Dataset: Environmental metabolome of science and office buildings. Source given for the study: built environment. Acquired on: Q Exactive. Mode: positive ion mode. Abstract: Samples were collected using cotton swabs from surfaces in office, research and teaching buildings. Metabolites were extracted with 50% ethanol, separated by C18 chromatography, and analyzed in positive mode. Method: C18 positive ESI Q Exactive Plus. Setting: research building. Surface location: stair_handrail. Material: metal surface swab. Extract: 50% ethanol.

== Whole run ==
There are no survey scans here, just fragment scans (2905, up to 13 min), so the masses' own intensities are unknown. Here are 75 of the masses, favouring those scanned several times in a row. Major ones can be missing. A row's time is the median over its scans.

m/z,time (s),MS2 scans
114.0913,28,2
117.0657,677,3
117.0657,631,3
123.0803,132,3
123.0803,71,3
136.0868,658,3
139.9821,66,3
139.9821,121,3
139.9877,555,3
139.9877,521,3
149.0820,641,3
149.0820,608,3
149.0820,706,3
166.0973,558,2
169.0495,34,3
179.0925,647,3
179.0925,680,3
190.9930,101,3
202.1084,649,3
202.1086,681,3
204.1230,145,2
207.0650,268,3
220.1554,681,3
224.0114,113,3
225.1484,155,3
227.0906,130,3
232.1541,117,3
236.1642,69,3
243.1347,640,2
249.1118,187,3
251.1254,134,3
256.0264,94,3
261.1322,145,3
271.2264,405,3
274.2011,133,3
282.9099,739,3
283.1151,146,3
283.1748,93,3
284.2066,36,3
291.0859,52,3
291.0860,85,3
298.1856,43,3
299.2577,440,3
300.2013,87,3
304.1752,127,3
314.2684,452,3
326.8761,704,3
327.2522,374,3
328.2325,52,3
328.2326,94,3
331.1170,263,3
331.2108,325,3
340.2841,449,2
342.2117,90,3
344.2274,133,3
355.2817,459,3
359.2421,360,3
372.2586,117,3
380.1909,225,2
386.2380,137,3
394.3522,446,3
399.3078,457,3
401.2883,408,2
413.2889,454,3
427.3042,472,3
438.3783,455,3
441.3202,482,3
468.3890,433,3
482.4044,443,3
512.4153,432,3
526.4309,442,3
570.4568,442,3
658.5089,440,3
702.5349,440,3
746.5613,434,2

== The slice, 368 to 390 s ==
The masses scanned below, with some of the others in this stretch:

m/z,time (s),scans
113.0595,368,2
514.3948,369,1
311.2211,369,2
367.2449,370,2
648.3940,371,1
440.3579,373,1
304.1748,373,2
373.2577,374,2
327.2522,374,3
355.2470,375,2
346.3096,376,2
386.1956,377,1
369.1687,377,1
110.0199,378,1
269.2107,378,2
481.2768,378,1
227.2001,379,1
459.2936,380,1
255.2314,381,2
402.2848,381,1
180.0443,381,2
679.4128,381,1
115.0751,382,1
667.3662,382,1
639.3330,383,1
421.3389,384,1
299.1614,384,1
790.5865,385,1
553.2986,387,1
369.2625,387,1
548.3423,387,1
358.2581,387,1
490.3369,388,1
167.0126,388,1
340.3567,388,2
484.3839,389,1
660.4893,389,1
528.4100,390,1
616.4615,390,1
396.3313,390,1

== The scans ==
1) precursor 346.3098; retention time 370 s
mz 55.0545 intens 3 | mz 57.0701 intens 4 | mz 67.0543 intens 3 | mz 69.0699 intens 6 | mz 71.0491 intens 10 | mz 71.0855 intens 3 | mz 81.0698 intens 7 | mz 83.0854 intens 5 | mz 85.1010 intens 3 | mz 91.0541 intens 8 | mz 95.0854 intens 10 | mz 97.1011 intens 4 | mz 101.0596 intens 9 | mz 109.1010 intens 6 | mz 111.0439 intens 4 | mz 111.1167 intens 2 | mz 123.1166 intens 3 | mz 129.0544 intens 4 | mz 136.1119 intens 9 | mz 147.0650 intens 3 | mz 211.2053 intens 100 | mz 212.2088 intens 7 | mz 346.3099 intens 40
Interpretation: Likely formula C23H40NO ([M]+, ion C23H40NO+). Estimated probability 0.95.
Peaks:
69.0699 = C5H9+
71.0491 = C4H7O+
81.0698 = C6H9+
83.0854 = C6H11+
91.0541 = C7H7+
95.0854 = C7H11+
109.1010 = C8H13+
136.1119 = C9H14N+
211.2053 = C14H27O+
346.3099 = C23H40NO+ (precursor)
Ranked candidates for C23H40NO [M]+:
CCCCCCCCCCC(=O)CCC[N+](C)(C)Cc1ccccc1 (in silico) (0.17)
not listed (0.83)

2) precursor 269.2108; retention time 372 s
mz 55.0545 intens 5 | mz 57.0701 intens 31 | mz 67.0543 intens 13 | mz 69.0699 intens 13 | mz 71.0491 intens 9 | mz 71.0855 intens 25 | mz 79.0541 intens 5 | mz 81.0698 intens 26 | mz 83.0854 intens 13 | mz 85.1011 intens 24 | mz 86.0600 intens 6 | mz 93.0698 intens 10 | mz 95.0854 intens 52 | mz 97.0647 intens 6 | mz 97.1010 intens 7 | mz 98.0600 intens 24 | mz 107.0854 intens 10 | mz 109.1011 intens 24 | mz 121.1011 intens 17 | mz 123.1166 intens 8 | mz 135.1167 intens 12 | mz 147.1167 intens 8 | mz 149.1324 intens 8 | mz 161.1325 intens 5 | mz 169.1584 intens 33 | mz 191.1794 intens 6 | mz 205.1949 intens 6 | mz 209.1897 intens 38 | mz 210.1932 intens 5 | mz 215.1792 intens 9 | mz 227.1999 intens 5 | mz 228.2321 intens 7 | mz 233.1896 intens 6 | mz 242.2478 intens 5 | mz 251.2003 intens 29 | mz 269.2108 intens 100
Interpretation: Ion formula C16H29O3+; adduct and structure open. Estimated probability 1.00.
Peaks:
55.0545 = C4H7+
57.0701 = C4H9+
67.0543 = C5H7+
69.0699 = C5H9+
71.0491 = C4H7O+
71.0855 = C5H11+
79.0541 = C6H7+
81.0698 = C6H9+
83.0854 = C6H11+
85.1011 = C6H13+
93.0698 = C7H9+
95.0854 = C7H11+
97.0647 = C6H9O+
97.1010 = C7H13+
107.0854 = C8H11+
109.1011 = C8H13+
121.1011 = C9H13+
123.1166 = C9H15+
135.1167 = C10H15+
147.1167 = C11H15+
149.1324 = C11H17+
169.1584 = C11H21O+
191.1794 = C14H23+ (loss of C2H6O3)
205.1949 = C15H25+ (loss of CH2O2 + H2O)
209.1897 = C14H25O+ (loss of C2H4O2)
215.1792 = C16H23+ (loss of 3 H2O)
227.1999 = C14H27O2+ (loss of C2H2O)
233.1896 = C16H25O+ (loss of 2 H2O)
251.2003 = C16H27O2+ (loss of H2O)
269.2108 = C16H29O3+ (precursor)

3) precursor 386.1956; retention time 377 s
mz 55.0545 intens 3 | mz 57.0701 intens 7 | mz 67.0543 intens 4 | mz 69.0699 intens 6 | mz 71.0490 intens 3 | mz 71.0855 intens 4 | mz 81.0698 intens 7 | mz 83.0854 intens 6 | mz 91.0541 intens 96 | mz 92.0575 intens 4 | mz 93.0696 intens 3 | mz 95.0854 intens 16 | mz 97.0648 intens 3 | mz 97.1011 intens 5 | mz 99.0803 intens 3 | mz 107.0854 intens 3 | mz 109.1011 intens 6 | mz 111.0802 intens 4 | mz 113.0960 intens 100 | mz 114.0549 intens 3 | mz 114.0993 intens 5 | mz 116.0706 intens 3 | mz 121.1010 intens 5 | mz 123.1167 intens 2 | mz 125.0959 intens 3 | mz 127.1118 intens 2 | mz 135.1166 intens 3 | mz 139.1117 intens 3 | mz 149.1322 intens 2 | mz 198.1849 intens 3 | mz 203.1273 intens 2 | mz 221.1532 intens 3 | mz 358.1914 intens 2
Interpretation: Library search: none. Candidate ion formulas, none certain: C22H28NO5+, score 0.89. Assuming C22H28NO5+: fragment formulas: 121.1010 C9H13+, 113.0960 C7H13O+, 111.0802 C7H11O+, 109.1011 C8H13+, 97.1011 C7H13+, 95.0854 C7H11+, 91.0541 C7H7+, 83.0854 C6H11+, 81.0698 C6H9+, 69.0699 C5H9+, 57.0701 C4H9+.

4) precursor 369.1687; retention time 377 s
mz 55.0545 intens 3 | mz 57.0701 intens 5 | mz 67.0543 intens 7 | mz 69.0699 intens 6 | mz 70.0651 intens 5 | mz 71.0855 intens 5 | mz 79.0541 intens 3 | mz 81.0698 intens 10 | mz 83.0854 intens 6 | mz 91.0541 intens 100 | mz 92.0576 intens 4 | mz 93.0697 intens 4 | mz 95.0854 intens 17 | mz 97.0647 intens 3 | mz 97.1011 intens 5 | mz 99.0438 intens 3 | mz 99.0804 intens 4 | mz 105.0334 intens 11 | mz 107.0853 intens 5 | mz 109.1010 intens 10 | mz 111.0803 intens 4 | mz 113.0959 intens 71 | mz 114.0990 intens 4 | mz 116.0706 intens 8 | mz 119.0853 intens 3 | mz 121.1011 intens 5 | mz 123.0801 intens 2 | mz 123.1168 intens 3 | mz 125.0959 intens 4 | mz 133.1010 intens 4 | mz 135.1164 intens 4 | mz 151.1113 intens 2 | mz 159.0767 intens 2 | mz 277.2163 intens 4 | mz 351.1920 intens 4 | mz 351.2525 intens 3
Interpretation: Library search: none. Candidate ion formulas, none certain: C22H25O5+, score 0.77; C14H29N2O7S+, score 0.11. Assuming C22H25O5+: assigned ions: 125.0959 C8H13O+, 121.1011 C9H13+, 113.0959 C7H13O+, 111.0803 C7H11O+, 109.1010 C8H13+, 107.0853 C8H11+, 105.0334 C7H5O+, 97.1011 C7H13+, 95.0854 C7H11+, 93.0697 C7H9+, 91.0541 C7H7+, 83.0854 C6H11+, 81.0698 C6H9+, 71.0855 C5H11+, 69.0699 C5H9+, 67.0543 C5H7+, 57.0701 C4H9+.

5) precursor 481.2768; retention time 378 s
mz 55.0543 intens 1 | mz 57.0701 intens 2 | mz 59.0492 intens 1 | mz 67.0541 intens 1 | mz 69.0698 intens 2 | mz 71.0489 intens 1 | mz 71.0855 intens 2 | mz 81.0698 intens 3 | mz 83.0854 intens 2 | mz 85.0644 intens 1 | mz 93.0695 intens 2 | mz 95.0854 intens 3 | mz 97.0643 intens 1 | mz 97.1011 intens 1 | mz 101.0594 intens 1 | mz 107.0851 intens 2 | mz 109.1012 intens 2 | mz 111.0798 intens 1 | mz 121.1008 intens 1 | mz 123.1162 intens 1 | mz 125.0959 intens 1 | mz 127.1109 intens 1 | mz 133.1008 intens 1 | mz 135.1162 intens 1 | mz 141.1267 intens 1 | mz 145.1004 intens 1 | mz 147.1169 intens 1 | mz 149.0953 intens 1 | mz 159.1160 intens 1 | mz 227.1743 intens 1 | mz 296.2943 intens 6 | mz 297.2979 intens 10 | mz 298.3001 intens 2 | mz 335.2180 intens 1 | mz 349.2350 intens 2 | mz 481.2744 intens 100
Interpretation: Likely formula C24H42O8 ([M+Na]+, ion C24H42NaO8+). This ion alone may not settle the call. Estimated probability 0.76.
Peaks:
55.0543 = C4H7+
57.0701 = C4H9+
59.0492 = C3H7O+
67.0541 = C5H7+
69.0698 = C5H9+
71.0489 = C4H7O+
71.0855 = C5H11+
81.0698 = C6H9+
83.0854 = C6H11+
85.0644 = C5H9O+
93.0695 = C7H9+
95.0854 = C7H11+
97.0643 = C6H9O+
97.1011 = C7H13+
101.0594 = C5H9O2+
107.0851 = C8H11+
109.1012 = C8H13+
111.0798 = C7H11O+
121.1008 = C9H13+
123.1162 = C9H15+
125.0959 = C8H13O+
127.1109 = C8H15O+
133.1008 = C10H13+
135.1162 = C10H15+
141.1267 = C9H17O+
145.1004 = C11H13+
147.1169 = C11H15+
149.0953 = C10H13O+
159.1160 = C12H15+
335.2180 = C18H32NaO4+
349.2350 = C19H34NaO4+
481.2744 = C24H42NaO8+ (precursor)

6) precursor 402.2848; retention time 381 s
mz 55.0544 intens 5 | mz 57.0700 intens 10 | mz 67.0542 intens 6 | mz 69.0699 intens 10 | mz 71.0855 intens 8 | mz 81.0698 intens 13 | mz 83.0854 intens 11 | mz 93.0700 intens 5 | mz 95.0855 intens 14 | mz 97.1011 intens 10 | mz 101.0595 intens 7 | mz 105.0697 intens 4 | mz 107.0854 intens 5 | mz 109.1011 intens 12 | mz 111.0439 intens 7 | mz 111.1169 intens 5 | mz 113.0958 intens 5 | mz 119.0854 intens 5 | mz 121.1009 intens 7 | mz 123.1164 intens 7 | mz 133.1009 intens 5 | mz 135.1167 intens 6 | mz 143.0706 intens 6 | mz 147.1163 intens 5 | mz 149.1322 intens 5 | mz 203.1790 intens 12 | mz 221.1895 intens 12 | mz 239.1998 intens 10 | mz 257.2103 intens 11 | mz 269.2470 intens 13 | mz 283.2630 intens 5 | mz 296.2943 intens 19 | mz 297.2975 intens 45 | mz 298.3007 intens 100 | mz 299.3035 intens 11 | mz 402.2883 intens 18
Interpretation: Likely formula C21H36O6 ([M+NH4]+, ion C21H40NO6+).

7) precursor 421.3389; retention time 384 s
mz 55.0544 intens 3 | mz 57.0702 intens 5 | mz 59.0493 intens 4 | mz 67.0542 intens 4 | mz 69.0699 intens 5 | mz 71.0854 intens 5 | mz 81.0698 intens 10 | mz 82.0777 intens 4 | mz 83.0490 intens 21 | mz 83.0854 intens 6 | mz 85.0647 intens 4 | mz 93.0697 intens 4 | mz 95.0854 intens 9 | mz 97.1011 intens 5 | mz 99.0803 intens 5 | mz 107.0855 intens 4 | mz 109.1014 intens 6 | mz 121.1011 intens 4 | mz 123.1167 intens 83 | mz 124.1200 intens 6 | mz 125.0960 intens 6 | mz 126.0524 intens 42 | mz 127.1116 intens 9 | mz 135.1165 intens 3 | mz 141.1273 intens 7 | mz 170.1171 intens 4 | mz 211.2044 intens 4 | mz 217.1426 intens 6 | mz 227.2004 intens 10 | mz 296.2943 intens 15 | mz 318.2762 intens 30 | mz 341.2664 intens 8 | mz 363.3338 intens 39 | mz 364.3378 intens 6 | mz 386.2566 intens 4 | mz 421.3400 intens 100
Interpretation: Likely formula C23H46N2O3 ([M+Na]+, ion C23H46N2NaO3+). Estimated probability 0.76.
Peaks:
55.0544 = C4H7+
57.0702 = C4H9+
59.0493 = C3H7O+
67.0542 = C5H7+
69.0699 = C5H9+
71.0854 = C5H11+
81.0698 = C6H9+
83.0490 = C5H7O+
83.0854 = C6H11+
85.0647 = C5H9O+
93.0697 = C7H9+
95.0854 = C7H11+
97.1011 = C7H13+
99.0803 = C6H11O+
107.0855 = C8H11+
109.1014 = C8H13+
121.1011 = C9H13+
123.1167 = C9H15+
125.0960 = C8H13O+
126.0524 = C4H9NNaO2+
127.1116 = C8H15O+
135.1165 = C10H15+
141.1273 = C9H17O+
170.1171 = C9H16NO2+
211.2044 = C14H27O+
227.2004 = C14H27O2+
296.2943 = C19H38NO+
318.2762 = C19H37NNaO+
363.3338 = C21H44N2NaO+ (loss of C2H2O2)
421.3400 = C23H46N2NaO3+ (precursor)
Ranked candidates for C23H46N2O3 [M+Na]+:
pendecamaine, CCCCCCCCCCCCCCCC(=O)NCCC[N+](C)(C)CC(=O)[O-] (0.52)
CCCCCCCCC(CCCCCC)C([O-])=NCCC[N+](C)(C)CC(=O)O (0.07)
not listed (0.41)

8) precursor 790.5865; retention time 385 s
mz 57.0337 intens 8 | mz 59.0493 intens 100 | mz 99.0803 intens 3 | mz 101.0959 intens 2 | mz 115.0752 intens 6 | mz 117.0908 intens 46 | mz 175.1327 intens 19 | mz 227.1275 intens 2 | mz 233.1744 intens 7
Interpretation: Likely CC(O)COC(C)COC(C)COC(C)COC(C)COC(C)COC(C)COC(C)COC(C)COC(C)COC(C)COC(C)COC(C)CO (C39H80O14, [M+NH4]+). Estimated probability 0.77. Likely class: Organooxygen compounds.
Peaks:
57.0337 = C3H5O+
59.0493 = C3H7O+
115.0752 = C6H11O2+
117.0908 = C6H13O2+
175.1327 = C9H19O3+
233.1744 = C12H25O4+
Ranked candidates for C39H80O14 [M+NH4]+:
CC(O)COC(C)COC(C)COC(C)COC(C)COC(C)COC(C)COC(C)COC(C)COC(C)COC(C)COC(C)COC(C)CO (0.77)
not listed (0.23)

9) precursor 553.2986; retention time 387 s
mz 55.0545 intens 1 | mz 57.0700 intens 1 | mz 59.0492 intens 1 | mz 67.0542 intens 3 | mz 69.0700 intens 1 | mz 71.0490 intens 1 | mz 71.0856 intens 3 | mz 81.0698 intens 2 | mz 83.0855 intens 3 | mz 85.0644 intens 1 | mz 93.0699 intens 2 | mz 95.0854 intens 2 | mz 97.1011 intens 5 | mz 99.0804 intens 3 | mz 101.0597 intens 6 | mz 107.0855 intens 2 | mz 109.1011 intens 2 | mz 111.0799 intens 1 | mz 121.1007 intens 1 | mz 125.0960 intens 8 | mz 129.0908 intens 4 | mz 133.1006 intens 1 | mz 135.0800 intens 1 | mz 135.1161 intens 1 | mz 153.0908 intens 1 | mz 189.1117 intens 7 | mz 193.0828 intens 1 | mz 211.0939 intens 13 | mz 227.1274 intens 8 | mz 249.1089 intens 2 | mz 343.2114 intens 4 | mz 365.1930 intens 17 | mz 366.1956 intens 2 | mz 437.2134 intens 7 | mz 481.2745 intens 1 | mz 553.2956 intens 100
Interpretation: Best ion formula, uncertain: C27H46NaO10+.
Peaks:
55.0545 = C4H7+
57.0700 = C4H9+
59.0492 = C3H7O+
67.0542 = C5H7+
69.0700 = C5H9+
71.0490 = C4H7O+
71.0856 = C5H11+
81.0698 = C6H9+
83.0855 = C6H11+
85.0644 = C5H9O+
93.0699 = C7H9+
95.0854 = C7H11+
97.1011 = C7H13+
99.0804 = C6H11O+
101.0597 = C5H9O2+
107.0855 = C8H11+
109.1011 = C8H13+
111.0799 = C7H11O+
121.1007 = C9H13+
125.0960 = C8H13O+
129.0908 = C7H13O2+
133.1006 = C10H13+
135.0800 = C9H11O+
135.1161 = C10H15+
153.0908 = C9H13O2+
189.1117 = C9H17O4+
193.0828 = C9H14NaO3+
211.0939 = C9H16NaO4+
227.1274 = C12H19O4+
249.1089 = C12H18NaO4+
343.2114 = C18H31O6+
365.1930 = C18H30NaO6+
437.2134 = C21H34NaO8+
553.2956 = C27H46NaO10+ (precursor)

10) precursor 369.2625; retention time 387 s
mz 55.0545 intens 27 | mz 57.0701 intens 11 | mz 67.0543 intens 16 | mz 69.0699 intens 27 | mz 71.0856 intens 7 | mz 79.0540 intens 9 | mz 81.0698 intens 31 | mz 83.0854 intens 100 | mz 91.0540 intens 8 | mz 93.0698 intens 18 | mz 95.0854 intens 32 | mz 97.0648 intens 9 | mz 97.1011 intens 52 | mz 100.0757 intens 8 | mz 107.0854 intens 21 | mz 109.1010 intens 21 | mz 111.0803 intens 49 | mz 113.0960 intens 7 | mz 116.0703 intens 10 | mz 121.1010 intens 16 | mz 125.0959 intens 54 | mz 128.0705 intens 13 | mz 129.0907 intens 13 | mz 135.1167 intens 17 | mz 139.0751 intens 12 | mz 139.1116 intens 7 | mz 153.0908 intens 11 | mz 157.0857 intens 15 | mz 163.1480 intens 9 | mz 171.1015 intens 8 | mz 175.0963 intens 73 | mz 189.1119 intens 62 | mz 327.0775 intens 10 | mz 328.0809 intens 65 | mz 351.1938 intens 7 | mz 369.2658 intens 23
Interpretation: Likely formula C21H36O5 ([M+H]+, ion C21H37O5+). Estimated probability 0.75.
Peaks:
55.0545 = C4H7+
57.0701 = C4H9+
67.0543 = C5H7+
69.0699 = C5H9+
71.0856 = C5H11+
79.0540 = C6H7+
81.0698 = C6H9+
83.0854 = C6H11+
91.0540 = C7H7+
93.0698 = C7H9+
95.0854 = C7H11+
97.0648 = C6H9O+
97.1011 = C7H13+
107.0854 = C8H11+
109.1010 = C8H13+
111.0803 = C7H11O+
113.0960 = C7H13O+
121.1010 = C9H13+
125.0959 = C8H13O+
129.0907 = C7H13O2+
135.1167 = C10H15+
139.0751 = C8H11O2+
139.1116 = C9H15O+
153.0908 = C9H13O2+
157.0857 = C8H13O3+
163.1480 = C12H19+
171.1015 = C9H15O3+
175.0963 = C8H15O4+
189.1119 = C9H17O4+
369.2658 = C21H37O5+ (precursor)

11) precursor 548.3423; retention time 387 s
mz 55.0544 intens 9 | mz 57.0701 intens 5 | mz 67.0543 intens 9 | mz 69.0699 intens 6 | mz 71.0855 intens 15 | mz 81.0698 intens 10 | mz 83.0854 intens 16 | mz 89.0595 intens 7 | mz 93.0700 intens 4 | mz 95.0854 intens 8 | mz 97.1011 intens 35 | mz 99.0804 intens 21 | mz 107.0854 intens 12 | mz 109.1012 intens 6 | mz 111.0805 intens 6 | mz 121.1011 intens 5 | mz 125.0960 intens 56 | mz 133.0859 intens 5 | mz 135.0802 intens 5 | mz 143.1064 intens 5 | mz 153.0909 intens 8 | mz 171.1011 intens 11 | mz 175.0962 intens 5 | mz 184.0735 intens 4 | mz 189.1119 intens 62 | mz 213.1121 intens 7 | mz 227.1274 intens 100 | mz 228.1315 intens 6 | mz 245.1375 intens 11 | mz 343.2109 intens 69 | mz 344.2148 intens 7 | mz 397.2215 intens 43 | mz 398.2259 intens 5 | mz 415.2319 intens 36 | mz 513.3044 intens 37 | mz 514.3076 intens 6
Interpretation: Best ion formula, uncertain: C27H50NO10+.
Peaks:
55.0544 = C4H7+
57.0701 = C4H9+
67.0543 = C5H7+
69.0699 = C5H9+
71.0855 = C5H11+
81.0698 = C6H9+
83.0854 = C6H11+
89.0595 = C4H9O2+
93.0700 = C7H9+
95.0854 = C7H11+
97.1011 = C7H13+
99.0804 = C6H11O+
107.0854 = C8H11+
109.1012 = C8H13+
111.0805 = C7H11O+
121.1011 = C9H13+
125.0960 = C8H13O+
133.0859 = C6H13O3+
135.0802 = C9H11O+
143.1064 = C8H15O2+
153.0909 = C9H13O2+
171.1011 = C9H15O3+
175.0962 = C8H15O4+
189.1119 = C9H17O4+
213.1121 = C11H17O4+
227.1274 = C12H19O4+
245.1375 = C12H21O5+
343.2109 = C18H31O6+
415.2319 = C21H35O8+
513.3044 = C27H45O9+ (loss of H2O + NH3)

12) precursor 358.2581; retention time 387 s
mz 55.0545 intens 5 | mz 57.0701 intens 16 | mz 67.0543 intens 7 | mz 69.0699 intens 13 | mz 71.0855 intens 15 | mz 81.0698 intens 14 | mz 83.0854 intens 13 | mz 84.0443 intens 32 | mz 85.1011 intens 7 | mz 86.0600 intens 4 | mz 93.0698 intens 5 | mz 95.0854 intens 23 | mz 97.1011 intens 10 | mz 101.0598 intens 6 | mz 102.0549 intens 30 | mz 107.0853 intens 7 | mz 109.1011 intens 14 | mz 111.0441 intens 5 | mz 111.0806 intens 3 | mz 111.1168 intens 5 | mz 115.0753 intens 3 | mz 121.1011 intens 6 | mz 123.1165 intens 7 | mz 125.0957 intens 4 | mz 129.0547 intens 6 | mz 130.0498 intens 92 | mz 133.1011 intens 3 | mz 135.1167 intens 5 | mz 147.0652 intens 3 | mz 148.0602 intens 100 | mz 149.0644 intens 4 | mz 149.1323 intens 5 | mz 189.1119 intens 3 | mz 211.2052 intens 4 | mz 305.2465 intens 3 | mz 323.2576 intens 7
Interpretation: Likely 2-(tetradecanoylamino)pentanedioic acid, CCCCCCCCCCCCCC(=O)NC(CCC(=O)O)C(=O)O or a close isomer (C19H35NO5, [M+H]+). Estimated probability 0.81.
Peaks:
55.0545 = C4H7+
57.0701 = C4H9+
67.0543 = C5H7+
69.0699 = C5H9+
71.0855 = C5H11+
81.0698 = C6H9+
83.0854 = C6H11+
84.0443 = C4H6NO+
85.1011 = C6H13+
93.0698 = C7H9+
95.0854 = C7H11+
97.1011 = C7H13+
101.0598 = C5H9O2+
102.0549 = C4H8NO2+
107.0853 = C8H11+
109.1011 = C8H13+
111.0441 = C6H7O2+
111.1168 = C8H15+
121.1011 = C9H13+
123.1165 = C9H15+
129.0547 = C6H9O3+
130.0498 = C5H8NO3+
135.1167 = C10H15+
148.0602 = C5H10NO4+
149.1323 = C11H17+
211.2052 = C14H27O+

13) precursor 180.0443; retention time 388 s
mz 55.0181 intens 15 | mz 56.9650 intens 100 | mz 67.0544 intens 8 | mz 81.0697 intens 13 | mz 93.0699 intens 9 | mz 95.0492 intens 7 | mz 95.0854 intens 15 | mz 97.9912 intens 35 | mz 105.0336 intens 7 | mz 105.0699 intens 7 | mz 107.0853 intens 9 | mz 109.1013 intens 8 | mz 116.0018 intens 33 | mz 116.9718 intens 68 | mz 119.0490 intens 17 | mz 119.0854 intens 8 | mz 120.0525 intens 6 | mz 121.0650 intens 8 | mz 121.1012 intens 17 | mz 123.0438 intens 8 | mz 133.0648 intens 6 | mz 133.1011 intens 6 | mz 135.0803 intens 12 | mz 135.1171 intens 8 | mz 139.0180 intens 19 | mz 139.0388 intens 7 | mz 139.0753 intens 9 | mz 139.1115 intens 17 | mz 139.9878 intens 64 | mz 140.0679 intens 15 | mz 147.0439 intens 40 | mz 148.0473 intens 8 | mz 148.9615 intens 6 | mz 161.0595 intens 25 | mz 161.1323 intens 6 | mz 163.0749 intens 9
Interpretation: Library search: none. Formula: undetermined. By mass alone: 105.0699 C8H9+, 67.0544 C5H7+, 55.0181 C3H3O+.

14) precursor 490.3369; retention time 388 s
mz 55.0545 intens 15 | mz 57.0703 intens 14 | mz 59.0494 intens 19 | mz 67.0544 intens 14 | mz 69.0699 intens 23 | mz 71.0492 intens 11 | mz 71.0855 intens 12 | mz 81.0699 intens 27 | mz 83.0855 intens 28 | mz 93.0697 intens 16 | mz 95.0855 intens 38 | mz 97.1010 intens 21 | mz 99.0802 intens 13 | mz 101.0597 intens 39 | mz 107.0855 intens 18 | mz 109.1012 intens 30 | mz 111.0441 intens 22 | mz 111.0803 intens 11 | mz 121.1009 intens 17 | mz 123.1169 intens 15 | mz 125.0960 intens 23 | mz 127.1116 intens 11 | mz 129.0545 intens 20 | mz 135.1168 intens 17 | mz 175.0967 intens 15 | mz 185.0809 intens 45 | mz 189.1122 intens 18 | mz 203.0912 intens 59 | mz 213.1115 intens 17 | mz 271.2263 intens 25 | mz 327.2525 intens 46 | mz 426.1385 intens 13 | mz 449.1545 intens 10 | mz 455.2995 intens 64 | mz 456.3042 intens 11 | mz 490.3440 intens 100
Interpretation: Best ion formula, uncertain: C25H48NO8+. This ion alone may not settle the call. Estimated probability 0.54.
Peaks:
55.0545 = C4H7+
57.0703 = C4H9+
59.0494 = C3H7O+
67.0544 = C5H7+
69.0699 = C5H9+
71.0492 = C4H7O+
71.0855 = C5H11+
81.0699 = C6H9+
83.0855 = C6H11+
93.0697 = C7H9+
95.0855 = C7H11+
97.1010 = C7H13+
99.0802 = C6H11O+
101.0597 = C5H9O2+
107.0855 = C8H11+
109.1012 = C8H13+
111.0441 = C6H7O2+
111.0803 = C7H11O+
121.1009 = C9H13+
123.1169 = C9H15+
125.0960 = C8H13O+
127.1116 = C8H15O+
129.0545 = C6H9O3+
135.1168 = C10H15+
175.0967 = C8H15O4+
185.0809 = C9H13O4+
189.1122 = C9H17O4+
203.0912 = C9H15O5+
213.1115 = C11H17O4+
271.2263 = C16H31O3+
327.2525 = C19H35O4+
455.2995 = C25H43O7+ (loss of H2O + NH3)

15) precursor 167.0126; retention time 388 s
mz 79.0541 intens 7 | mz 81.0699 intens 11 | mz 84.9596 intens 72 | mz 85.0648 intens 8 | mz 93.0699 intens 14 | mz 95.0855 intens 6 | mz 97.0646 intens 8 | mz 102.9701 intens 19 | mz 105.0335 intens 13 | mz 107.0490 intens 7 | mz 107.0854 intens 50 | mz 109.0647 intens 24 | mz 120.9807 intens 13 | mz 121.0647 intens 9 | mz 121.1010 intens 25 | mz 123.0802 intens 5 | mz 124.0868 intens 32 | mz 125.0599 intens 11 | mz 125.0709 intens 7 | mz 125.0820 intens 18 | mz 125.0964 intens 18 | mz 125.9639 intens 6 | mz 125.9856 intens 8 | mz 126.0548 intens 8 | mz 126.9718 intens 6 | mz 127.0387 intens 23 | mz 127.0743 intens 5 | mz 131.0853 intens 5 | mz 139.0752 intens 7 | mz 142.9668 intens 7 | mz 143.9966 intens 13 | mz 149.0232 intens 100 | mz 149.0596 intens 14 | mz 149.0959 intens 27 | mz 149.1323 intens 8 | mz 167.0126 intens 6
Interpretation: Likely calcium adduct ion: CaC5H7N2O2+. A better scan would help confirm this. Estimated probability 0.87.

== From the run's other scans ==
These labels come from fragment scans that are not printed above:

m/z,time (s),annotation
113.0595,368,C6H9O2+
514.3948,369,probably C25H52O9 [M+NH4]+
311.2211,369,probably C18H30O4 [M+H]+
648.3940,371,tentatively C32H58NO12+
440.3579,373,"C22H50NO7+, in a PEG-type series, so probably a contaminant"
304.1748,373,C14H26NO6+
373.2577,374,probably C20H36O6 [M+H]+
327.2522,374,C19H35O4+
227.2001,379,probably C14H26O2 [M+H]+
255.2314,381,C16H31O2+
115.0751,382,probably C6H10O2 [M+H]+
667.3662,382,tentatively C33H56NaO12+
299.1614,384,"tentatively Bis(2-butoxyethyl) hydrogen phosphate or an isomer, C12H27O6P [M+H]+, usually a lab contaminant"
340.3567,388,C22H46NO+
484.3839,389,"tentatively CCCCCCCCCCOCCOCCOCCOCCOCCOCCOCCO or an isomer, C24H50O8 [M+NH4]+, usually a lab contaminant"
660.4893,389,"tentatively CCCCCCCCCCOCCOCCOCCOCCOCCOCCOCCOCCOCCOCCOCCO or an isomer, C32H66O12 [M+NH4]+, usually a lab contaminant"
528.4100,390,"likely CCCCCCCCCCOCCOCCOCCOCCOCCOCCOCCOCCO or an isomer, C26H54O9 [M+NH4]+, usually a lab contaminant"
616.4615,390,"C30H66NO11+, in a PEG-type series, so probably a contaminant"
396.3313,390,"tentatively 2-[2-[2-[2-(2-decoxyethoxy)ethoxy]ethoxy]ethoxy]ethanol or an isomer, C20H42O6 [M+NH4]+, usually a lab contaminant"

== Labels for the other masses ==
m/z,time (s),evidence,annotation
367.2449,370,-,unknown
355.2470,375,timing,probably [M+H-H2O]+ of the molecule that gives 373.2577 (C20H36O6)
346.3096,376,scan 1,probably C23H40NO [M]+
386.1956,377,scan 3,unknown
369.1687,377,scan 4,unknown
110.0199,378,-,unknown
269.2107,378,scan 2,C16H29O3+
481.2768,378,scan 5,probably C24H42O8 [M+Na]+
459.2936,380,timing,probably [M+H]+ of the molecule that gives 481.2768 (C24H42O8)
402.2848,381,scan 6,probably C21H36O6 [M+NH4]+
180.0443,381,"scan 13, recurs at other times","unknown (perhaps background, or a peak's tail)"
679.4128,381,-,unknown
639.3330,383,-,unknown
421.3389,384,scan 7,probably C23H46N2O3 [M+Na]+
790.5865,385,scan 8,"likely CC(O)COC(C)COC(C)COC(C)COC(C)COC(C)COC(C)COC(C)COC(C)COC(C)COC(C)COC(C)COC(C)CO, C39H80O14 [M+NH4]+, usually a lab contaminant"
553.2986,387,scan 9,tentatively C27H46NaO10+
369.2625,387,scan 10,probably C21H36O5 [M+H]+
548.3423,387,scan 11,tentatively C27H50NO10+
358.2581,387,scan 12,"likely 2-(tetradecanoylamino)pentanedioic acid or an isomer, C19H35NO5 [M+H]+"
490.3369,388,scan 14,tentatively C25H48NO8+
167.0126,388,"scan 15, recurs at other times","probably a calcium adduct ion (perhaps background, or a peak's tail)"

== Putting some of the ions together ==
- At 374 s, 2 masses probably come from one molecule, C20H36O6: 373.2577 [M+H]+ and 355.2470 [M+H-H2O]+.
- At 378 s, 2 masses probably come from one molecule, C24H42O8: 481.2768 [M+Na]+ and 459.2936 [M+H]+.